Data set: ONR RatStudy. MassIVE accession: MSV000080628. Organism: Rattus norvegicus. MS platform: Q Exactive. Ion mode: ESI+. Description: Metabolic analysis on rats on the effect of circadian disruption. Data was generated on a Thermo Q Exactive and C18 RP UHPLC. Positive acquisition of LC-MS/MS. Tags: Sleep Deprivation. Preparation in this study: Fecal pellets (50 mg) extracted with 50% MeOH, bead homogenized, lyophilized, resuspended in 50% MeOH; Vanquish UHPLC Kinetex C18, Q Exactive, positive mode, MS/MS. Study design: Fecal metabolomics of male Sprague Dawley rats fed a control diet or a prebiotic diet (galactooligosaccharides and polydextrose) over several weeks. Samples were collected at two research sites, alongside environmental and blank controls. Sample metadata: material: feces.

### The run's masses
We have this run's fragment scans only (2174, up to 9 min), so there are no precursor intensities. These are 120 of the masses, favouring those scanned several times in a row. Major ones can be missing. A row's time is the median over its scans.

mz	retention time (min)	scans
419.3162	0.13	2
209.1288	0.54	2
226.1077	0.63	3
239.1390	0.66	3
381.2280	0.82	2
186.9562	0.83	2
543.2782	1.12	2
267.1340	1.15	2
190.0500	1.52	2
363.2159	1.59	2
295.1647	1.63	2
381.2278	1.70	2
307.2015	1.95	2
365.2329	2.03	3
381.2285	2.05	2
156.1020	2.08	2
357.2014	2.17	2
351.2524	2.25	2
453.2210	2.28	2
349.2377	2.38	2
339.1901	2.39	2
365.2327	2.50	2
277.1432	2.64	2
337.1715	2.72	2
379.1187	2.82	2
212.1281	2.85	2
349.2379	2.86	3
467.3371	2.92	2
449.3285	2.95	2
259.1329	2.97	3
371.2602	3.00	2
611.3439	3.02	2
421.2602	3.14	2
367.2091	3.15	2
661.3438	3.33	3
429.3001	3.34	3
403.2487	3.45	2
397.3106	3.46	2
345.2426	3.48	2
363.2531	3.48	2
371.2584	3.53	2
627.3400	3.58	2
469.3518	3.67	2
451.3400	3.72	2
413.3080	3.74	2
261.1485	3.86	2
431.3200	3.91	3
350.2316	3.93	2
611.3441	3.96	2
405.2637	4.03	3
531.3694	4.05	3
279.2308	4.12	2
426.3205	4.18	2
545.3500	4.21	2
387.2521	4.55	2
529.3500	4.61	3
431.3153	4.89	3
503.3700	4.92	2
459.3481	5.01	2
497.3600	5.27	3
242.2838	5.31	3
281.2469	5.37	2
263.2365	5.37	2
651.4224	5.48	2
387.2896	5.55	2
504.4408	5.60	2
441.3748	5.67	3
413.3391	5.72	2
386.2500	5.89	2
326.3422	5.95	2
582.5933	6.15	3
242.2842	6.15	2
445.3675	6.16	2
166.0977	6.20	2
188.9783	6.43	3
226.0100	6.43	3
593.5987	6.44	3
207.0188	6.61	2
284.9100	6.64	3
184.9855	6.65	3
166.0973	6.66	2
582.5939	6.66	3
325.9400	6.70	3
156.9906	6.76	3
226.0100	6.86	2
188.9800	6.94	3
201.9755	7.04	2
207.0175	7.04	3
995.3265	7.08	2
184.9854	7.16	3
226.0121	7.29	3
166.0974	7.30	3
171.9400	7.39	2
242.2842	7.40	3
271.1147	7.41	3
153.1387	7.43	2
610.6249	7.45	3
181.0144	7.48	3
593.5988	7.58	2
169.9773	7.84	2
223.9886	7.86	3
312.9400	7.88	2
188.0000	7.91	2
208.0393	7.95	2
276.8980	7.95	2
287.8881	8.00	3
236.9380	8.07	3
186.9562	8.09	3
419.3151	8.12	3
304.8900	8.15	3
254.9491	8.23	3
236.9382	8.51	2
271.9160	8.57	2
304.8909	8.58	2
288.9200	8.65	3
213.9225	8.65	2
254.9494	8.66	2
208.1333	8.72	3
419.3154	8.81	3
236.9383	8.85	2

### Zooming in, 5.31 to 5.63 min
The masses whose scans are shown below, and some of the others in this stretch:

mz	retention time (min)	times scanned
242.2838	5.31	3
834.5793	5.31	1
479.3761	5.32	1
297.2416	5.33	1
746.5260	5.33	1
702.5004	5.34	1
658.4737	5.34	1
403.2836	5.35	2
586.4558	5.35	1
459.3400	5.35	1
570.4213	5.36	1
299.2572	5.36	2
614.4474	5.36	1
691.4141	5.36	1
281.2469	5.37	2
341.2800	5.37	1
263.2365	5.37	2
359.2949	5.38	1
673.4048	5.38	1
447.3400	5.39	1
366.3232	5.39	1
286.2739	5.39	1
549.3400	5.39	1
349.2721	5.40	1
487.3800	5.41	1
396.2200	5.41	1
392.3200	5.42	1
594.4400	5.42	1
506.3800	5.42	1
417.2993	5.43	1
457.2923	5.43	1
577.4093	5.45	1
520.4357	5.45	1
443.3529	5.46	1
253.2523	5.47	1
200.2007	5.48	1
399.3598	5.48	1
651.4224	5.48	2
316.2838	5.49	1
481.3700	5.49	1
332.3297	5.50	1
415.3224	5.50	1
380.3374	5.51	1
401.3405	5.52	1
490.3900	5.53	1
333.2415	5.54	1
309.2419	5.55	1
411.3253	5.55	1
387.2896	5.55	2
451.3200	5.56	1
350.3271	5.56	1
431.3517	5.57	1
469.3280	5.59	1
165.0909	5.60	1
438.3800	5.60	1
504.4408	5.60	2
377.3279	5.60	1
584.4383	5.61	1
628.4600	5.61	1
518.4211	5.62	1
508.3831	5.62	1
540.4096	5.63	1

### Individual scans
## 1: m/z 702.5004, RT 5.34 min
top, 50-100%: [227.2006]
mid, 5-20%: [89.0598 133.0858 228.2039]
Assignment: Likely CCCCCCCCCCCC(=O)OCCOCCOCCOCCOCCOCCOCCOCCOCCOCCOCCO or a close isomer (C34H68O13, [M+NH4]+). Class: Fatty Acyls.
Fragment ions: m/z 89.0598 C4H9O2+; m/z 227.2006 C14H27O2+

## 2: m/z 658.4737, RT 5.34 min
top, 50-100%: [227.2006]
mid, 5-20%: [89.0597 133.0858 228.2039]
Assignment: Tentatively CCCCCCCCCCCC(=O)OCCOCCOCCOCCOCCOCCOCCOCCOCCOCCO or a related isomer (C32H64O12, [M+NH4]+).
Fragment ions: m/z 89.0597 C4H9O2+; m/z 227.2006 C14H27O2+

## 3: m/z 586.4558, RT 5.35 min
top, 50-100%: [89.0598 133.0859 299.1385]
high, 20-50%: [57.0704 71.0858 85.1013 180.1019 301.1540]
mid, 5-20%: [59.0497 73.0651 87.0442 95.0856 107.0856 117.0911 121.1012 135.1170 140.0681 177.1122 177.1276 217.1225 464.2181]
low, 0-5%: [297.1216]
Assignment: Best ion formula, uncertain: C29H64NO10+. Class: Organooxygen compounds.
Fragment ions: m/z 57.0704 C4H9+; m/z 59.0497 C3H7O+; m/z 71.0858 C5H11+; m/z 73.0651 C4H9O+; m/z 85.1013 C6H13+; m/z 87.0442 C4H7O2+; m/z 89.0598 C4H9O2+; m/z 95.0856 C7H11+; m/z 107.0856 C8H11+; m/z 117.0911 C6H13O2+; m/z 135.1170 C10H15+; m/z 177.1122 C8H17O4+; m/z 177.1276 C12H17O+; m/z 180.1019 C10H14NO2+; m/z 217.1225 C14H17O2+

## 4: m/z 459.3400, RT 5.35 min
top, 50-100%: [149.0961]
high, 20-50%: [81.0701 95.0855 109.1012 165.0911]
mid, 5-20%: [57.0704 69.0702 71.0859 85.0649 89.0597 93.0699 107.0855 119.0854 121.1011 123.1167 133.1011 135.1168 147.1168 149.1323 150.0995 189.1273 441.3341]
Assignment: Fragments with one fitting formula: 149.1323 C11H17+, 147.1168 C11H15+, 135.1168 C10H15+, 123.1167 C9H15+, 119.0854 C9H11+, 109.1012 C8H13+, 107.0855 C8H11+, 95.0855 C7H11+, 93.0699 C7H9+, 89.0597 C4H9O2+, 81.0701 C6H9+, 71.0859 C5H11+, 69.0702 C5H9+, 57.0704 C4H9+. Candidate ion formulas, none certain: C24H47N2O6+ 0.08.

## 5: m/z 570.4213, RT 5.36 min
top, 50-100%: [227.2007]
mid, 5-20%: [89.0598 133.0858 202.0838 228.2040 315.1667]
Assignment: Tentatively CCCCCCCCCCCC(=O)OCCOCCOCCOCCOCCOCCOCCOCCO or a related isomer (C28H56O10, [M+NH4]+). Class: Fatty Acyls.
Fragment ions: m/z 89.0598 C4H9O2+; m/z 227.2007 C14H27O2+; m/z 315.1667 C12H27O9+

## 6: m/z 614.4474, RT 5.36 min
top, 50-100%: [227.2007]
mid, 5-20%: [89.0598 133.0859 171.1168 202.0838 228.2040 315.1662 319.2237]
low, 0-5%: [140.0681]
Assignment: Tentatively CCCCCCCCCCCC(=O)OCCOCCOCCOCCOCCOCCOCCOCCOCCO or a related isomer (C30H60O11, [M+NH4]+). Class: Fatty Acyls.
Fragment ions: m/z 89.0598 C4H9O2+; m/z 171.1168 C13H15+; m/z 227.2007 C14H27O2+; m/z 315.1662 C12H27O9+

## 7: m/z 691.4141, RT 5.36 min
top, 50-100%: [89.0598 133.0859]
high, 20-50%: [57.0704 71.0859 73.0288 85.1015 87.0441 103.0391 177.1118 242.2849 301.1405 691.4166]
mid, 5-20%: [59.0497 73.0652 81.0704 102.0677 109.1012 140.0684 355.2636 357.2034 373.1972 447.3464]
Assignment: Best ion formula, uncertain: C40H60NaO8+. This scan alone may not settle the call.
Fragment ions: m/z 57.0704 C4H9+; m/z 59.0497 C3H7O+; m/z 71.0859 C5H11+; m/z 73.0288 C3H5O2+; m/z 73.0652 C4H9O+; m/z 81.0704 C6H9+; m/z 85.1015 C6H13+; m/z 87.0441 C4H7O2+; m/z 103.0391 C4H7O3+; m/z 109.1012 C8H13+; m/z 301.1405 C16H22NaO4+; m/z 691.4166 precursor

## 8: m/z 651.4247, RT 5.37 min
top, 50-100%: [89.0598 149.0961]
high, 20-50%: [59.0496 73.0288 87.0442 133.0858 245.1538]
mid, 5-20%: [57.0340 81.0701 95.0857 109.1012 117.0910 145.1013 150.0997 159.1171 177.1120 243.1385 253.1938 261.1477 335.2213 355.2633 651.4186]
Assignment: Best ion formula, uncertain: C40H59O7+. Another ion of the same compound would help confirm this.
Fragment ions: m/z 57.0340 C3H5O+; m/z 59.0496 C3H7O+; m/z 73.0288 C3H5O2+; m/z 81.0701 C6H9+; m/z 87.0442 C4H7O2+; m/z 95.0857 C7H11+; m/z 109.1012 C8H13+; m/z 117.0910 C6H13O2+; m/z 145.1013 C11H13+; m/z 149.0961 C10H13O+; m/z 159.1171 C12H15+; m/z 243.1385 C16H19O2+; m/z 245.1538 C16H21O2+; m/z 253.1938 C19H25+; m/z 261.1477 C16H21O3+; m/z 335.2213 C20H31O4+; m/z 355.2633 C24H35O2+; m/z 651.4186 precursor

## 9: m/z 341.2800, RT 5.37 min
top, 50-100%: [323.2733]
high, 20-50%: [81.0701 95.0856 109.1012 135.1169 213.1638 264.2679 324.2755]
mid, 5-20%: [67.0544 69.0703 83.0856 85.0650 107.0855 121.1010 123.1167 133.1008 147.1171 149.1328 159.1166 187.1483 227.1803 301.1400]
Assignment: Fragments with one fitting formula: 149.1328 C11H17+, 147.1171 C11H15+, 135.1169 C10H15+, 123.1167 C9H15+, 109.1012 C8H13+, 107.0855 C8H11+, 95.0856 C7H11+, 83.0856 C6H11+, 81.0701 C6H9+, 69.0703 C5H9+, 67.0544 C5H7+.

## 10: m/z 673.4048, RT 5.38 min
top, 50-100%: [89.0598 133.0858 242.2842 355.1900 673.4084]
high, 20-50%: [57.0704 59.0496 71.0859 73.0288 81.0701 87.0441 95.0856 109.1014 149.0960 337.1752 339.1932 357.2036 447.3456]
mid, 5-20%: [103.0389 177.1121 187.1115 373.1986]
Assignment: Ion C40H58NaO7+, likely [M+Na]+ of C40H58O7; structure open. Another ion of the same compound would help confirm this.
Fragment ions: m/z 57.0704 C4H9+; m/z 59.0496 C3H7O+; m/z 71.0859 C5H11+; m/z 73.0288 C3H5O2+; m/z 81.0701 C6H9+; m/z 87.0441 C4H7O2+; m/z 95.0856 C7H11+; m/z 103.0389 C4H7O3+; m/z 109.1014 C8H13+; m/z 149.0960 C10H13O+; m/z 187.1115 C13H15O+; m/z 337.1752 C20H26NaO3+; m/z 673.4084 precursor

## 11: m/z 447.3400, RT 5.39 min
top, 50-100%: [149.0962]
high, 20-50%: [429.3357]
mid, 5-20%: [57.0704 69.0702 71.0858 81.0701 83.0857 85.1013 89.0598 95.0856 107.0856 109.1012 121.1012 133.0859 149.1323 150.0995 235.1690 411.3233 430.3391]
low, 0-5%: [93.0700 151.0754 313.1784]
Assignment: Fragments with one fitting formula: 149.1323 C11H17+, 109.1012 C8H13+, 107.0856 C8H11+, 95.0856 C7H11+, 89.0598 C4H9O2+, 85.1013 C6H13+, 83.0857 C6H11+, 81.0701 C6H9+, 71.0858 C5H11+, 69.0702 C5H9+, 57.0704 C4H9+. Candidate ion formulas, none certain: C23H47N2O6+ 0.09.

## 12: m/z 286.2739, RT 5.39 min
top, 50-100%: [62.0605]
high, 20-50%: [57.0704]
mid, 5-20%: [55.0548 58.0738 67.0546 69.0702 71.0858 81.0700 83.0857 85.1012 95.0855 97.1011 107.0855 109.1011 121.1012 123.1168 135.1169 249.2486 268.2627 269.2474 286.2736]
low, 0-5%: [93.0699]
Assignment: NAE 15:0, C17H35NO2, [M+H]+; N-acylethanolamine by its class-specific fragments. The spectrum gives chain length, not branching or attachment site.
Fragment ions: m/z 55.0548 C4H7+; m/z 57.0704 C4H9+; m/z 62.0605 C2H8NO+; m/z 67.0546 C5H7+; m/z 69.0702 C5H9+; m/z 71.0858 C5H11+; m/z 81.0700 C6H9+; m/z 83.0857 C6H11+; m/z 85.1012 C6H13+; m/z 93.0699 C7H9+; m/z 95.0855 C7H11+; m/z 97.1011 C7H13+; m/z 107.0855 C8H11+; m/z 109.1011 C8H13+; m/z 123.1168 C9H15+; m/z 135.1169 C10H15+; m/z 268.2627 C17H34NO+; m/z 269.2474 C17H33O2+; m/z 286.2736 precursor

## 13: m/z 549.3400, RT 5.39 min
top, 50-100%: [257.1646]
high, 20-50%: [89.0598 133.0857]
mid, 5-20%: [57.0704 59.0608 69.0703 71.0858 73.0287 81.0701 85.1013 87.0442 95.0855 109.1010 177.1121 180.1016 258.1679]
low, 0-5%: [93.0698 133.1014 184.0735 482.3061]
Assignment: Fragments with one fitting formula: 109.1010 C8H13+, 95.0855 C7H11+, 89.0598 C4H9O2+, 87.0442 C4H7O2+, 85.1013 C6H13+, 81.0701 C6H9+, 73.0287 C3H5O2+, 71.0858 C5H11+, 69.0703 C5H9+, 59.0608 C2H7N2+, 57.0704 C4H9+. Commonly read as 89.0598 (polyethylene glycol unit), though other structures fit.

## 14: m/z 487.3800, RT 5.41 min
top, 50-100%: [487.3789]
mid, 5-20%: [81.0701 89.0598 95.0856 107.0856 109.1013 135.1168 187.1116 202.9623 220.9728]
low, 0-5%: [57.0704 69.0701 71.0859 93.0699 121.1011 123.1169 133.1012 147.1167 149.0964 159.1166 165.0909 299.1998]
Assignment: Best ion formula, uncertain: C31H51O4+. This scan alone may not settle the call.
Fragment ions: m/z 57.0704 C4H9+; m/z 69.0701 C5H9+; m/z 71.0859 C5H11+; m/z 81.0701 C6H9+; m/z 93.0699 C7H9+; m/z 95.0856 C7H11+; m/z 107.0856 C8H11+; m/z 109.1013 C8H13+; m/z 123.1169 C9H15+; m/z 135.1168 C10H15+; m/z 147.1167 C11H15+; m/z 149.0964 C10H13O+; m/z 159.1166 C12H15+; m/z 165.0909 C10H13O2+; m/z 187.1116 C13H15O+; m/z 299.1998 C20H27O2+; m/z 487.3789 precursor

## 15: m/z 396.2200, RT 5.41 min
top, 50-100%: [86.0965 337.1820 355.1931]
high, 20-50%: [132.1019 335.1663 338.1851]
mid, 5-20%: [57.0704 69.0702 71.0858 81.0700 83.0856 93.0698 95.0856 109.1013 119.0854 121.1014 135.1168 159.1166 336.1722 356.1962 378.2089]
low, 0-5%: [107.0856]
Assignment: Best ion formula, uncertain: C21H34NO4S+. This scan alone may not settle the call.
Fragment ions: m/z 57.0704 C4H9+; m/z 69.0702 C5H9+; m/z 71.0858 C5H11+; m/z 81.0700 C6H9+; m/z 83.0856 C6H11+; m/z 86.0965 C5H12N+; m/z 93.0698 C7H9+; m/z 95.0856 C7H11+; m/z 107.0856 C8H11+; m/z 109.1013 C8H13+; m/z 119.0854 C9H11+; m/z 132.1019 C6H14NO2+; m/z 135.1168 C10H15+; m/z 159.1166 C12H15+; m/z 335.1663 C19H27O3S+; m/z 337.1820 C19H29O3S+; m/z 355.1931 C19H31O4S+; m/z 378.2089 C21H32NO3S+

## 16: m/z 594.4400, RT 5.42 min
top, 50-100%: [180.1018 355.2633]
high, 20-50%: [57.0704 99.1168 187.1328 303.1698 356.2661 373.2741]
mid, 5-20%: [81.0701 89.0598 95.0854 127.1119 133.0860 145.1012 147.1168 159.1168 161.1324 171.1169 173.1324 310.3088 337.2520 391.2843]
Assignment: Best ion formula, uncertain: C34H60NO7+.
Fragment ions: m/z 57.0704 C4H9+; m/z 81.0701 C6H9+; m/z 95.0854 C7H11+; m/z 99.1168 C7H15+; m/z 127.1119 C8H15O+; m/z 145.1012 C11H13+; m/z 147.1168 C11H15+; m/z 159.1168 C12H15+; m/z 161.1324 C12H17+; m/z 171.1169 C13H15+; m/z 173.1324 C13H17+; m/z 180.1018 C10H14NO2+; m/z 187.1328 C10H19O3+; m/z 310.3088 C20H40NO+; m/z 373.2741 C24H37O3+; m/z 391.2843 C24H39O4+

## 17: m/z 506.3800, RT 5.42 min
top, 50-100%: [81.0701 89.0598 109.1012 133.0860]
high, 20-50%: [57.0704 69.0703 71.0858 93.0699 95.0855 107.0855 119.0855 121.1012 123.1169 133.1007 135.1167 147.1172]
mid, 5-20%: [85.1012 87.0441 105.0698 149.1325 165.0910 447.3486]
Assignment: Fragments with one fitting formula: 149.1325 C11H17+, 147.1172 C11H15+, 135.1167 C10H15+, 123.1169 C9H15+, 119.0855 C9H11+, 109.1012 C8H13+, 107.0855 C8H11+, 105.0698 C8H9+, 95.0855 C7H11+, 93.0699 C7H9+, 89.0598 C4H9O2+, 87.0441 C4H7O2+, 85.1012 C6H13+, 81.0701 C6H9+, 71.0858 C5H11+, 69.0703 C5H9+, 57.0704 C4H9+. Commonly read as 89.0598 (polyethylene glycol unit), though other structures fit.

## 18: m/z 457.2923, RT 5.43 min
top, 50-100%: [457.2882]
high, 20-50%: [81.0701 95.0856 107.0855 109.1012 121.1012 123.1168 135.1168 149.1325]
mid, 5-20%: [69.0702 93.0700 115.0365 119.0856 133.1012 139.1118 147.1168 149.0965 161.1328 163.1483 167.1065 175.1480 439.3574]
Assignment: Candidate ion formulas, none certain: C28H41O5+ 0.67; C23H41N2O7+ 0.26. If C28H41O5+: peaks explained: 175.1480 C13H19+, 167.1065 C10H15O2+, 163.1483 C12H19+, 161.1328 C12H17+, 149.1325 C11H17+, 149.0965 C10H13O+, 147.1168 C11H15+, 139.1118 C9H15O+, 135.1168 C10H15+, 123.1168 C9H15+, 119.0856 C9H11+, 109.1012 C8H13+, 107.0855 C8H11+, 95.0856 C7H11+, 93.0700 C7H9+, 81.0701 C6H9+, 69.0702 C5H9+.

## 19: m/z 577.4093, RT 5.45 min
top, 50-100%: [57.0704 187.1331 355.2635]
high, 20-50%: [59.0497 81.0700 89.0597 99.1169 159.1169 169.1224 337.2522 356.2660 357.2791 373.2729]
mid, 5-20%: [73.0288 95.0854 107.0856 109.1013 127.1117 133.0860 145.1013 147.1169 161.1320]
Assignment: Best ion formula, uncertain: C34H57O7+.
Fragment ions: m/z 57.0704 C4H9+; m/z 59.0497 C3H7O+; m/z 73.0288 C3H5O2+; m/z 81.0700 C6H9+; m/z 95.0854 C7H11+; m/z 99.1169 C7H15+; m/z 107.0856 C8H11+; m/z 109.1013 C8H13+; m/z 127.1117 C8H15O+; m/z 145.1013 C11H13+; m/z 147.1169 C11H15+; m/z 159.1169 C12H15+; m/z 161.1320 C12H17+; m/z 169.1224 C10H17O2+; m/z 187.1331 C10H19O3+; m/z 355.2635 C24H35O2+; m/z 357.2791 C24H37O2+; m/z 373.2729 C24H37O3+

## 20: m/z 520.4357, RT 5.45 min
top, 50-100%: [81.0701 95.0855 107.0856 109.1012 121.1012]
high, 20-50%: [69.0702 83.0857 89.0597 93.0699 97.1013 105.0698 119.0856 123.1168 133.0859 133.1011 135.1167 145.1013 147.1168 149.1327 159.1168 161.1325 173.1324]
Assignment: Best ion formula, uncertain: C32H58NO4+. This scan alone may not settle the call.
Fragment ions: m/z 69.0702 C5H9+; m/z 81.0701 C6H9+; m/z 83.0857 C6H11+; m/z 93.0699 C7H9+; m/z 95.0855 C7H11+; m/z 97.1013 C7H13+; m/z 105.0698 C8H9+; m/z 107.0856 C8H11+; m/z 109.1012 C8H13+; m/z 119.0856 C9H11+; m/z 123.1168 C9H15+; m/z 135.1167 C10H15+; m/z 145.1013 C11H13+; m/z 147.1168 C11H15+; m/z 149.1327 C11H17+; m/z 159.1168 C12H15+; m/z 161.1325 C12H17+; m/z 173.1324 C13H17+

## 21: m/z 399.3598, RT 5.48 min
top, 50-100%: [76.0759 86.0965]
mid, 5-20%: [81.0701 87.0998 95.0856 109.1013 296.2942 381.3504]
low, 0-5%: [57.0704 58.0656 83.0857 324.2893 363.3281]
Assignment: Ion C23H47N2O3+, likely [M+H]+ of C23H46N2O3; structure open. Class: Carboxylic acids and derivatives.
Fragment ions: m/z 57.0704 C4H9+; m/z 58.0656 C3H8N+; m/z 76.0759 C3H10NO+; m/z 81.0701 C6H9+; m/z 83.0857 C6H11+; m/z 86.0965 C5H12N+; m/z 95.0856 C7H11+; m/z 109.1013 C8H13+; m/z 296.2942 C19H38NO+; m/z 324.2893 C20H38NO2+; m/z 381.3504 C23H45N2O2+

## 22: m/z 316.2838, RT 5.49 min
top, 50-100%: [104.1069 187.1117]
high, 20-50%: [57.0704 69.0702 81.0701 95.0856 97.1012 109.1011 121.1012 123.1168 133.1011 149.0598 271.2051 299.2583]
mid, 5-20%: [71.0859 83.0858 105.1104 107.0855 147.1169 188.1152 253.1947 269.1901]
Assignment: Ion formula C18H38NO3+; adduct and structure open.
Fragment ions: m/z 57.0704 C4H9+; m/z 69.0702 C5H9+; m/z 71.0859 C5H11+; m/z 81.0701 C6H9+; m/z 83.0858 C6H11+; m/z 95.0856 C7H11+; m/z 97.1012 C7H13+; m/z 107.0855 C8H11+; m/z 109.1011 C8H13+; m/z 123.1168 C9H15+; m/z 147.1169 C11H15+; m/z 299.2583 C18H35O3+

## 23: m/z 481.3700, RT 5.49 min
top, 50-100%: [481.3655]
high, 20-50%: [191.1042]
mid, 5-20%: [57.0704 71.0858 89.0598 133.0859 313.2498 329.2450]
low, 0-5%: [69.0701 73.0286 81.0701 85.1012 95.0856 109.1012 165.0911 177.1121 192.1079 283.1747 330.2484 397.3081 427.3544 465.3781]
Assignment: Ion C30H50NaO3+, likely [M+Na]+ of C30H50O3; structure open.
Fragment ions: m/z 57.0704 C4H9+; m/z 69.0701 C5H9+; m/z 71.0858 C5H11+; m/z 73.0286 C3H5O2+; m/z 81.0701 C6H9+; m/z 85.1012 C6H13+; m/z 95.0856 C7H11+; m/z 109.1012 C8H13+; m/z 165.0911 C10H13O2+; m/z 191.1042 C10H16NaO2+; m/z 313.2498 C20H34NaO+; m/z 481.3655 precursor

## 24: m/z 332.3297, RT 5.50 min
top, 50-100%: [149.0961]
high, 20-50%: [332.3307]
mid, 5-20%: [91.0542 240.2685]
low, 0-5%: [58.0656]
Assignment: Likely Benzyl-dimethyl-tetradecylammonium, CCCCCCCCCCCCCC[N+](C)(C)Cc1ccccc1 or a close isomer (C23H42N, [M]+). Some main peaks are unassigned, so the spectrum may be mixed.

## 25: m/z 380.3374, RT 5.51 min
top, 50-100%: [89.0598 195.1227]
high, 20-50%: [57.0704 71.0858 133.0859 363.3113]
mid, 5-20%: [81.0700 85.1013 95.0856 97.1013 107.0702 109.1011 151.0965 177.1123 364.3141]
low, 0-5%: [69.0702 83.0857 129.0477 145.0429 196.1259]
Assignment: Likely 3,6,9,12-Tetraoxatetracosan-1-ol, CCCCCCCCCCCCOCCOCCOCCOCCO or a close isomer (C20H42O5, [M+NH4]+). Class: Organooxygen compounds.
Fragment ions: m/z 57.0704 C4H9+; m/z 69.0702 C5H9+; m/z 71.0858 C5H11+; m/z 81.0700 C6H9+; m/z 83.0857 C6H11+; m/z 85.1013 C6H13+; m/z 95.0856 C7H11+; m/z 97.1013 C7H13+; m/z 107.0702 C4H11O3+; m/z 109.1011 C8H13+; m/z 151.0965 C6H15O4+; m/z 195.1227 C8H19O5+; m/z 363.3113 C20H43O5+

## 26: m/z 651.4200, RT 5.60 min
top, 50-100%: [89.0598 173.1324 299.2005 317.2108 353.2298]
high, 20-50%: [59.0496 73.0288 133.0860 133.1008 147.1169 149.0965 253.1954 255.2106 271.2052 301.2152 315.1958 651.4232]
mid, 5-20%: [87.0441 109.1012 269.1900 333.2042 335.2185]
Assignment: Fragments with one fitting formula: 173.1324 C13H17+, 147.1169 C11H15+, 109.1012 C8H13+, 89.0598 C4H9O2+, 87.0441 C4H7O2+, 73.0288 C3H5O2+, 59.0496 C3H7O+. Commonly read as 89.0598 (polyethylene glycol unit), though other structures fit.

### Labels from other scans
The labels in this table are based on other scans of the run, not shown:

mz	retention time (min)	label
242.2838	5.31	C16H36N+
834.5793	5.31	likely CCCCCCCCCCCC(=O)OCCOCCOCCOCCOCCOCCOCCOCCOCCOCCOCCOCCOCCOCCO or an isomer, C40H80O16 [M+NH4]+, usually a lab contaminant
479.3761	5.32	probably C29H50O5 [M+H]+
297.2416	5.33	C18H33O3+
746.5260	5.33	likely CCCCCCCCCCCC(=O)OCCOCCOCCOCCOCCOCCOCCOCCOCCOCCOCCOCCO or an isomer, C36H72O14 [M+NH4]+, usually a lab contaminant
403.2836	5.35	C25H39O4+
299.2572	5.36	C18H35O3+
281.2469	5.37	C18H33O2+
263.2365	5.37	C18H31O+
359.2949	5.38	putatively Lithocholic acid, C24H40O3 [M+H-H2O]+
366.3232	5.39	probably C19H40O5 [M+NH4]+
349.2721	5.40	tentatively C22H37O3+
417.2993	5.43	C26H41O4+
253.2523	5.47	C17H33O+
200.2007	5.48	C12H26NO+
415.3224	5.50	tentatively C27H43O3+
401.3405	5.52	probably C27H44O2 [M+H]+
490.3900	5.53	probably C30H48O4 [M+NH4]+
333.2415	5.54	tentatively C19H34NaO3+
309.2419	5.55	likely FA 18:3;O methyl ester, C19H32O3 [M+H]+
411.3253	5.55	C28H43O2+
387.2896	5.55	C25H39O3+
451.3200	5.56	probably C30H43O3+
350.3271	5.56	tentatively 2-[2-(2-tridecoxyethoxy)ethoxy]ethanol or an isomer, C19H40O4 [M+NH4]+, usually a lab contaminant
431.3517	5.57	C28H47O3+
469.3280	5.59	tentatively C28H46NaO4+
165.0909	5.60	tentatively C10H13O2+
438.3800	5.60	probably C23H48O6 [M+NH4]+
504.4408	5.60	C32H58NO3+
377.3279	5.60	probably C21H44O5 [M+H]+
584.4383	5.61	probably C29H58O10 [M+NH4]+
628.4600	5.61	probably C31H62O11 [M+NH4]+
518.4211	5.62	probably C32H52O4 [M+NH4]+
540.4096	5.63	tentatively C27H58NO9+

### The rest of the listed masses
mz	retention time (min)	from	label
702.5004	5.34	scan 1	likely CCCCCCCCCCCC(=O)OCCOCCOCCOCCOCCOCCOCCOCCOCCOCCOCCO or an isomer, C34H68O13 [M+NH4]+, usually a lab contaminant
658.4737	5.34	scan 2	tentatively CCCCCCCCCCCC(=O)OCCOCCOCCOCCOCCOCCOCCOCCOCCOCCO or an isomer, C32H64O12 [M+NH4]+, usually a lab contaminant
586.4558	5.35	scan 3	tentatively C29H64NO10+
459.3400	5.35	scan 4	unassigned
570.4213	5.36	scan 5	tentatively CCCCCCCCCCCC(=O)OCCOCCOCCOCCOCCOCCOCCOCCO or an isomer, C28H56O10 [M+NH4]+, usually a lab contaminant
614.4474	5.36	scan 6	tentatively CCCCCCCCCCCC(=O)OCCOCCOCCOCCOCCOCCOCCOCCOCCO or an isomer, C30H60O11 [M+NH4]+, usually a lab contaminant
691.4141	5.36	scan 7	tentatively C40H60NaO8+
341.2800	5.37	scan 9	unassigned
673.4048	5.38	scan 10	probably C40H58O7 [M+Na]+
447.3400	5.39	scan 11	unassigned
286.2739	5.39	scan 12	NAE 15:0, C17H35NO2 [M+H]+
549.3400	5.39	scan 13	unassigned
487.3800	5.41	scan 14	tentatively C31H51O4+
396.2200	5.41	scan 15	tentatively C21H34NO4S+
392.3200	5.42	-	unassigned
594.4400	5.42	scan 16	tentatively C34H60NO7+
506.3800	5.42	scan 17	unassigned
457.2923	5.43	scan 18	unassigned
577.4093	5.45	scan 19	tentatively C34H57O7+
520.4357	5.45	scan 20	tentatively C32H58NO4+
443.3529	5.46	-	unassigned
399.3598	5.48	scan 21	probably C23H46N2O3 [M+H]+
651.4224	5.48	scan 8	tentatively C40H59O7+
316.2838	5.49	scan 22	C18H38NO3+
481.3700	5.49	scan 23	probably C30H50O3 [M+Na]+
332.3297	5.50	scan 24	likely Benzyl-dimethyl-tetradecylammonium or an isomer, C23H42N [M]+ (the spectrum may be mixed), usually a lab contaminant
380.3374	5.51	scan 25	likely 3,6,9,12-Tetraoxatetracosan-1-ol or an isomer, C20H42O5 [M+NH4]+, usually a lab contaminant
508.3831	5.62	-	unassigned